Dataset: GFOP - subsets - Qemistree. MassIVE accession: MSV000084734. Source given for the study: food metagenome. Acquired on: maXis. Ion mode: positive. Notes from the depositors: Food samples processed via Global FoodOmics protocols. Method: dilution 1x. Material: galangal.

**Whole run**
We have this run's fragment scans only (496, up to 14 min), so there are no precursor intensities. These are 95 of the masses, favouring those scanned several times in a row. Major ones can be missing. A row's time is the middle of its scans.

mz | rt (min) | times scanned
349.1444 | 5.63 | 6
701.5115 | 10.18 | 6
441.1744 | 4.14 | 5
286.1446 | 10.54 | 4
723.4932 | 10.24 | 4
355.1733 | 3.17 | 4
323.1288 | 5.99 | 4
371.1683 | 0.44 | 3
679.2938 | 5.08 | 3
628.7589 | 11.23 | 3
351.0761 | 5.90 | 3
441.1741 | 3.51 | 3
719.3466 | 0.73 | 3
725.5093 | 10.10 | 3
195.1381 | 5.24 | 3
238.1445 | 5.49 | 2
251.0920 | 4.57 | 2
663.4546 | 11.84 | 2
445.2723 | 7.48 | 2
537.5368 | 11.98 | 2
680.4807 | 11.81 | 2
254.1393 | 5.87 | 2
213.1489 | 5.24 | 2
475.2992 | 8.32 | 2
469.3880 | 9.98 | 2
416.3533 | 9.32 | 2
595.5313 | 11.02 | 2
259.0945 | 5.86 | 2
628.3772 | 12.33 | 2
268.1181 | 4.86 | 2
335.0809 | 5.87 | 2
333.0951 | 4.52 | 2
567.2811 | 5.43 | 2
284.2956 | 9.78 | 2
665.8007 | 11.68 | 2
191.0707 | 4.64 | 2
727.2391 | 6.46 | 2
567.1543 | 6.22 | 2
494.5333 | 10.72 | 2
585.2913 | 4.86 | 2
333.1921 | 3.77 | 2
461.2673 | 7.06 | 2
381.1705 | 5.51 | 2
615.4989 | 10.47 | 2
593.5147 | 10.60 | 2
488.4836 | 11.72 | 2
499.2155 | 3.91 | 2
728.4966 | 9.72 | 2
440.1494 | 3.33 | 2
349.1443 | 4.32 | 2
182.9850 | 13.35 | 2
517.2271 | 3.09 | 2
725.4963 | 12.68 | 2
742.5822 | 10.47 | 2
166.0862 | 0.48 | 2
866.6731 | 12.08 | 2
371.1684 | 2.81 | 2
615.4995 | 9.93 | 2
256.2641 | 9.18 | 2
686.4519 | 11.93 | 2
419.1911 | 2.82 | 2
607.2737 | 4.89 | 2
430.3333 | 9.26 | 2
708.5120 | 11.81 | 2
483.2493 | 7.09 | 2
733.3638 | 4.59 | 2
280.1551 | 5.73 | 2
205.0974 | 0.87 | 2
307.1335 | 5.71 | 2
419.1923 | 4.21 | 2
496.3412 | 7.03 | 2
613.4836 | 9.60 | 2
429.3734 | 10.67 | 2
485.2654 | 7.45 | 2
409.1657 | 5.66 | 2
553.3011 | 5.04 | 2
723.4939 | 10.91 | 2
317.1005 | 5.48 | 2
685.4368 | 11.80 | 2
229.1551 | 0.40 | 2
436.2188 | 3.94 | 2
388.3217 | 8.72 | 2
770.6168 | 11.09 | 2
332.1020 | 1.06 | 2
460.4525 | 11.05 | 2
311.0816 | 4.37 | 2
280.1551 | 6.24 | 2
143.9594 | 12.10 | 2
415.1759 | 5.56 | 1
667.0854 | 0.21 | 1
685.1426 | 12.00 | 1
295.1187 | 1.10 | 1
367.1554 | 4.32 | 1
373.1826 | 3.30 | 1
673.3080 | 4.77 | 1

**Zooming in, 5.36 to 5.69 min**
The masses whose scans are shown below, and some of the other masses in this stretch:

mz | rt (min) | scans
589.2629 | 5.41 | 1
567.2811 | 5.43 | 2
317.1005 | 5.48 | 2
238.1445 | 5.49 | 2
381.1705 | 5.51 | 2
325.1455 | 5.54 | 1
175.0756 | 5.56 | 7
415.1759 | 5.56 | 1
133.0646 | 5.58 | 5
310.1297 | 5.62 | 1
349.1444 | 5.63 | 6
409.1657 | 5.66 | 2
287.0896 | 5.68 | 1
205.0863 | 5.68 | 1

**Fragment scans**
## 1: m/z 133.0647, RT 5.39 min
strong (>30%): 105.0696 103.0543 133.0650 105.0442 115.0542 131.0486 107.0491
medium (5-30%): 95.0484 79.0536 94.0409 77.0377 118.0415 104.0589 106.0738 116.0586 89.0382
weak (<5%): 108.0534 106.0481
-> Ion formula C9H9O+; adduct and structure open. (p = 0.99).
Ranked candidates for C9H8O [M+H]+:
0.17 2H-1-Benzopyran, C1=Cc2ccccc2OC1
0.08 4-prop-2-ynylphenol, C#CCc1ccc(O)cc1
0.75 something else
Fragment ions:
77.0377 = C6H5+ (C3H4O lost)
79.0536 = C6H7+ (C3H2O lost)
89.0382 = C7H5+ (C2H4O lost)
94.0409 = C6H6O+•
95.0484 = C6H7O+ (C3H2 lost)
103.0543 = C8H7+ (CH2O lost)
105.0696 = C8H9+ (CO lost)
107.0491 = C7H7O+ (C2H2 lost)
115.0542 = C9H7+ (H2O lost)
118.0415 = C8H6O+•
133.0650 = precursor

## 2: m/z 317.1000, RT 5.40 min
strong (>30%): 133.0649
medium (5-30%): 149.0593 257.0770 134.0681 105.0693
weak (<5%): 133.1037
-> Neutral losses: C2H4O2 to 257.0770. Fragments with one fitting formula: 105.0693 C8H9+. Tentative formulas, best first: C15H18NaO6+, score 0.34.

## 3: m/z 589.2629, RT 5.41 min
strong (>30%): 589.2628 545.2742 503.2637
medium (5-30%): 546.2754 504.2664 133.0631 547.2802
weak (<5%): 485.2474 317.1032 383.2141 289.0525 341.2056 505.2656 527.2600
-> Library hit: C=C1CCC2C(C)(COC3OC(COC(=O)CC(=O)O)C(O)C(O)C3O)CCCC2(C)C1CCC1=CCOC1=O; C29H42O11; [M+Na]+. No standard was run, so an isomer is possible.
Fragment ions:
289.0525 = C9H14NaO9+
503.2637 = C28H39O8+ (CH3NaO3 lost)
527.2600 = C28H40NaO8+ (CH2O3 lost)
589.2628 = precursor

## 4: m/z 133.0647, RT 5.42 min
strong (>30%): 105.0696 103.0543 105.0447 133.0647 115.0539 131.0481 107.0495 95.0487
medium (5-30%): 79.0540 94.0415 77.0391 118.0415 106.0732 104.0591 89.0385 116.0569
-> Ion formula C9H9O+; adduct and structure open. (p = 0.99).
Ranked candidates for C9H8O [M+H]+:
0.17 2H-1-Benzopyran, C1=Cc2ccccc2OC1
0.08 4-prop-2-ynylphenol, C#CCc1ccc(O)cc1
0.75 something else
Fragment ions:
77.0391 = C6H5+ (C3H4O lost)
79.0540 = C6H7+ (C3H2O lost)
89.0385 = C7H5+ (C2H4O lost)
94.0415 = C6H6O+•
95.0487 = C6H7O+ (C3H2 lost)
103.0543 = C8H7+ (CH2O lost)
105.0696 = C8H9+ (CO lost)
107.0495 = C7H7O+ (C2H2 lost)
115.0539 = C9H7+ (H2O lost)
118.0415 = C8H6O+•
133.0647 = precursor

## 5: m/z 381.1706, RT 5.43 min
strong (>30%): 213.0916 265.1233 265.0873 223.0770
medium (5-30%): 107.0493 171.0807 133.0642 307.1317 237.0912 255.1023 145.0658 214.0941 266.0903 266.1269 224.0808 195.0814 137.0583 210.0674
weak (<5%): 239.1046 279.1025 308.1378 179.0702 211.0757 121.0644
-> Likely formula C23H24O5 ([M+H]+, ion C23H25O5+).

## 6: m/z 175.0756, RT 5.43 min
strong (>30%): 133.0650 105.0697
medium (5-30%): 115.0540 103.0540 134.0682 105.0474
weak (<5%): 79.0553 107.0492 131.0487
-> Ion formula C11H11O2+; adduct and structure open. (p = 1.00).
Fragment ions:
103.0540 = C8H7+ (C3H4O2 lost)
105.0697 = C8H9+ (C3H2O2 lost)
107.0492 = C7H7O+ (C4H4O lost)
115.0540 = C9H7+ (C2H4O2 lost)
131.0487 = C9H7O+ (C2H4O lost)
133.0650 = C9H9O+ (C2H2O lost)

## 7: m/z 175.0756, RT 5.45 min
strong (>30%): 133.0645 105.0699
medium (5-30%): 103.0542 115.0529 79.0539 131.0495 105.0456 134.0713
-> Ion formula C11H11O2+; adduct and structure open. (p = 1.00).
Fragment ions:
79.0539 = C6H7+ (C5H4O2 lost)
103.0542 = C8H7+ (C3H4O2 lost)
105.0699 = C8H9+ (C3H2O2 lost)
131.0495 = C9H7O+ (C2H4O lost)
133.0645 = C9H9O+ (C2H2O lost)

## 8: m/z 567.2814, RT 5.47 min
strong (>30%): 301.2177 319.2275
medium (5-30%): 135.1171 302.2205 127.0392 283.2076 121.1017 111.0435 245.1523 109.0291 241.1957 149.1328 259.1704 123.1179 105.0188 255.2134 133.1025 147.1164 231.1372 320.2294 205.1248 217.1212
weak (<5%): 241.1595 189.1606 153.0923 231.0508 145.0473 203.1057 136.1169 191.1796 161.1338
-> Comes out with scan 3, and together they fit one molecule, C29H42O11, as [M+Na]+ there and [M+H]+ here. The ion is then C29H43O11+.

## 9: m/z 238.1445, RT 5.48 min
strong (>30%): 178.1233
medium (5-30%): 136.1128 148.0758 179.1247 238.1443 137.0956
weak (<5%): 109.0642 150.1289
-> Likely formula C13H19NO3 ([M+H]+, ion C13H20NO3+). A better scan would help confirm this. (p = 0.83).
Fragment ions:
109.0642 = C7H9O+
136.1128 = C9H14N+
137.0956 = C9H13O+
148.0758 = C9H10NO+ (C4H10O2 lost)
178.1233 = C11H16NO+ (C2H4O2 lost)
238.1443 = precursor

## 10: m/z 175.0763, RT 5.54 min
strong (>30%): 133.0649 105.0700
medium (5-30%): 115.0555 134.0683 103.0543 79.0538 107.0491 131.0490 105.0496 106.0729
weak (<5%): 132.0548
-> Ion formula C11H11O2+; adduct and structure open. (p = 1.00).
Ranked candidates for C11H12O3 [M+H-H2O]+:
0.18 [4-[(1S)-1-hydroxyprop-2-enyl]phenyl] acetate, C=CC(O)c1ccc(OC(C)=O)cc1
0.82 something else
Fragment ions:
79.0538 = C6H7+ (C5H4O2 lost)
103.0543 = C8H7+ (C3H4O2 lost)
105.0700 = C8H9+ (C3H2O2 lost)
107.0491 = C7H7O+ (C4H4O lost)
131.0490 = C9H7O+ (C2H4O lost)
133.0649 = C9H9O+ (C2H2O lost)

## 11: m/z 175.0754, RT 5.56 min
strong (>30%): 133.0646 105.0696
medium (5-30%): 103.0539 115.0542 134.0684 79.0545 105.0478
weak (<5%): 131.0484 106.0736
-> Ion formula C11H11O2+; adduct and structure open. (p = 1.00).
Fragment ions:
79.0545 = C6H7+ (C5H4O2 lost)
103.0539 = C8H7+ (C3H4O2 lost)
105.0696 = C8H9+ (C3H2O2 lost)
115.0542 = C9H7+ (C2H4O2 lost)
131.0484 = C9H7O+ (C2H4O lost)
133.0646 = C9H9O+ (C2H2O lost)

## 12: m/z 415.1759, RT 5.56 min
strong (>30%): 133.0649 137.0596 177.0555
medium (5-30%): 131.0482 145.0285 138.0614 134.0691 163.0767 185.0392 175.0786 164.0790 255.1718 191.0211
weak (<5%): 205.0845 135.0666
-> Best ion formula, uncertain: C23H27O7+. (p = 0.75).
Fragment ions:
131.0482 = C9H7O+
133.0649 = C9H9O+
137.0596 = C8H9O2+
145.0285 = C9H5O2+

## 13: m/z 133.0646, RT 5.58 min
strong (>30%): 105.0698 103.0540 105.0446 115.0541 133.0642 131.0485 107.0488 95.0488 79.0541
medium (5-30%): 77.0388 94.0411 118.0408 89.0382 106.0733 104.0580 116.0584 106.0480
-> Ion formula C9H9O+; adduct and structure open. (p = 0.99).
Ranked candidates for C9H8O [M+H]+:
0.17 2H-1-Benzopyran, C1=Cc2ccccc2OC1
0.08 4-prop-2-ynylphenol, C#CCc1ccc(O)cc1
0.75 something else
Fragment ions:
77.0388 = C6H5+ (C3H4O lost)
79.0541 = C6H7+ (C3H2O lost)
89.0382 = C7H5+ (C2H4O lost)
94.0411 = C6H6O+•
95.0488 = C6H7O+ (C3H2 lost)
103.0540 = C8H7+ (CH2O lost)
105.0698 = C8H9+ (CO lost)
107.0488 = C7H7O+ (C2H2 lost)
115.0541 = C9H7+ (H2O lost)
118.0408 = C8H6O+•
133.0642 = precursor

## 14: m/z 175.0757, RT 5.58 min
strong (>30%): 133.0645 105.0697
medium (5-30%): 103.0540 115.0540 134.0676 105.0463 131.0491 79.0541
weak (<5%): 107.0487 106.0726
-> Ion formula C11H11O2+; adduct and structure open. (p = 1.00).
Fragment ions:
79.0541 = C6H7+ (C5H4O2 lost)
103.0540 = C8H7+ (C3H4O2 lost)
105.0697 = C8H9+ (C3H2O2 lost)
107.0487 = C7H7O+ (C4H4O lost)
115.0540 = C9H7+ (C2H4O2 lost)
131.0491 = C9H7O+ (C2H4O lost)
133.0645 = C9H9O+ (C2H2O lost)

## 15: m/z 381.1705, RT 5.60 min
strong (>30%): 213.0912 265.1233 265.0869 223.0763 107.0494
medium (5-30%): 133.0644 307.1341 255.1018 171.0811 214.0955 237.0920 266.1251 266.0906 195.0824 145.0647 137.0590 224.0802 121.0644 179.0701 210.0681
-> Likely formula C23H24O5 ([M+H]+, ion C23H25O5+).

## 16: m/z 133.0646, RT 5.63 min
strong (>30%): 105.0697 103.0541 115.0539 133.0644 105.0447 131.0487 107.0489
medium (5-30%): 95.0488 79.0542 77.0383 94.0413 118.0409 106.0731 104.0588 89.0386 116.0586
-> Ion formula C9H9O+; adduct and structure open. (p = 0.99).
Fragment ions:
77.0383 = C6H5+ (C3H4O lost)
79.0542 = C6H7+ (C3H2O lost)
89.0386 = C7H5+ (C2H4O lost)
94.0413 = C6H6O+•
95.0488 = C6H7O+ (C3H2 lost)
103.0541 = C8H7+ (CH2O lost)
105.0697 = C8H9+ (CO lost)
107.0489 = C7H7O+ (C2H2 lost)
115.0539 = C9H7+ (H2O lost)
118.0409 = C8H6O+•
133.0644 = precursor

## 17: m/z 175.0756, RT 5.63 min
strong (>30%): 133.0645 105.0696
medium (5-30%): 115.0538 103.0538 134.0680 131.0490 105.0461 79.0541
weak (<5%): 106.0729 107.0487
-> Ion formula C11H11O2+; adduct and structure open. (p = 1.00).
Fragment ions:
79.0541 = C6H7+ (C5H4O2 lost)
103.0538 = C8H7+ (C3H4O2 lost)
105.0696 = C8H9+ (C3H2O2 lost)
107.0487 = C7H7O+ (C4H4O lost)
115.0538 = C9H7+ (C2H4O2 lost)
131.0490 = C9H7O+ (C2H4O lost)
133.0645 = C9H9O+ (C2H2O lost)

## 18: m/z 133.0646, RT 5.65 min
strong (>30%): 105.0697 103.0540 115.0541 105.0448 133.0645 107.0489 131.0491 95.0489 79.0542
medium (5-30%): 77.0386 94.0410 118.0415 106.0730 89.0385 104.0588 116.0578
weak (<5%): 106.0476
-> Ion formula C9H9O+; adduct and structure open. (p = 0.99).
Fragment ions:
77.0386 = C6H5+ (C3H4O lost)
79.0542 = C6H7+ (C3H2O lost)
89.0385 = C7H5+ (C2H4O lost)
94.0410 = C6H6O+•
95.0489 = C6H7O+ (C3H2 lost)
103.0540 = C8H7+ (CH2O lost)
105.0697 = C8H9+ (CO lost)
107.0489 = C7H7O+ (C2H2 lost)
115.0541 = C9H7+ (H2O lost)
118.0415 = C8H6O+•
133.0645 = precursor

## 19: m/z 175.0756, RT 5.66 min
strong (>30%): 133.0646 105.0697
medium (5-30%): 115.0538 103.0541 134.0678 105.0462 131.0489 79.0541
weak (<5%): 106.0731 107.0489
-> Ion formula C11H11O2+; adduct and structure open. (p = 1.00).
Fragment ions:
79.0541 = C6H7+ (C5H4O2 lost)
103.0541 = C8H7+ (C3H4O2 lost)
105.0697 = C8H9+ (C3H2O2 lost)
107.0489 = C7H7O+ (C4H4O lost)
115.0538 = C9H7+ (C2H4O2 lost)
131.0489 = C9H7O+ (C2H4O lost)
133.0646 = C9H9O+ (C2H2O lost)

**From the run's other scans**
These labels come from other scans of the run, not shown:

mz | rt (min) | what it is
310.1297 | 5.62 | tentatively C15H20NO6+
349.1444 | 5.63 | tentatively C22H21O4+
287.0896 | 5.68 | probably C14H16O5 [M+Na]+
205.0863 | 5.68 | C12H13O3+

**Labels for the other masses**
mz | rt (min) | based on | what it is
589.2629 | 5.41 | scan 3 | putatively C=C1CCC2C(C)(COC3OC(COC(=O)CC(=O)O)C(O)C(O)C3O)CCCC2(C)C1CCC1=CCOC1=O or an isomer, C29H42O11 [M+Na]+
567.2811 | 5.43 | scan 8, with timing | probably [M+H]+ of the molecule that gives 589.2629 (C29H42O11)
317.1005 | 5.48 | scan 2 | no label
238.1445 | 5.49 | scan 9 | probably C13H19NO3 [M+H]+
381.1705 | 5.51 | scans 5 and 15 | probably C23H24O5 [M+H]+
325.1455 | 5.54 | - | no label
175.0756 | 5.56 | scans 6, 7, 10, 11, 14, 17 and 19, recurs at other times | C11H11O2+ (perhaps background, or a peak's tail)
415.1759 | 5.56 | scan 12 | tentatively C23H27O7+
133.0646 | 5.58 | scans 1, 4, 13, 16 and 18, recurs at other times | C9H9O+ (perhaps background, or a peak's tail)
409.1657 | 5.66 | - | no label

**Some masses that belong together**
- At 5.41 min, 2 masses probably come from one molecule, putatively C=C1CCC2C(C)(COC3OC(COC(=O)CC(=O)O)C(O)C(O)C3O)CCCC2(C)C1CCC1=CCOC1=O or an isomer (C29H42O11): 589.2629 [M+Na]+ and 567.2811 [M+H]+.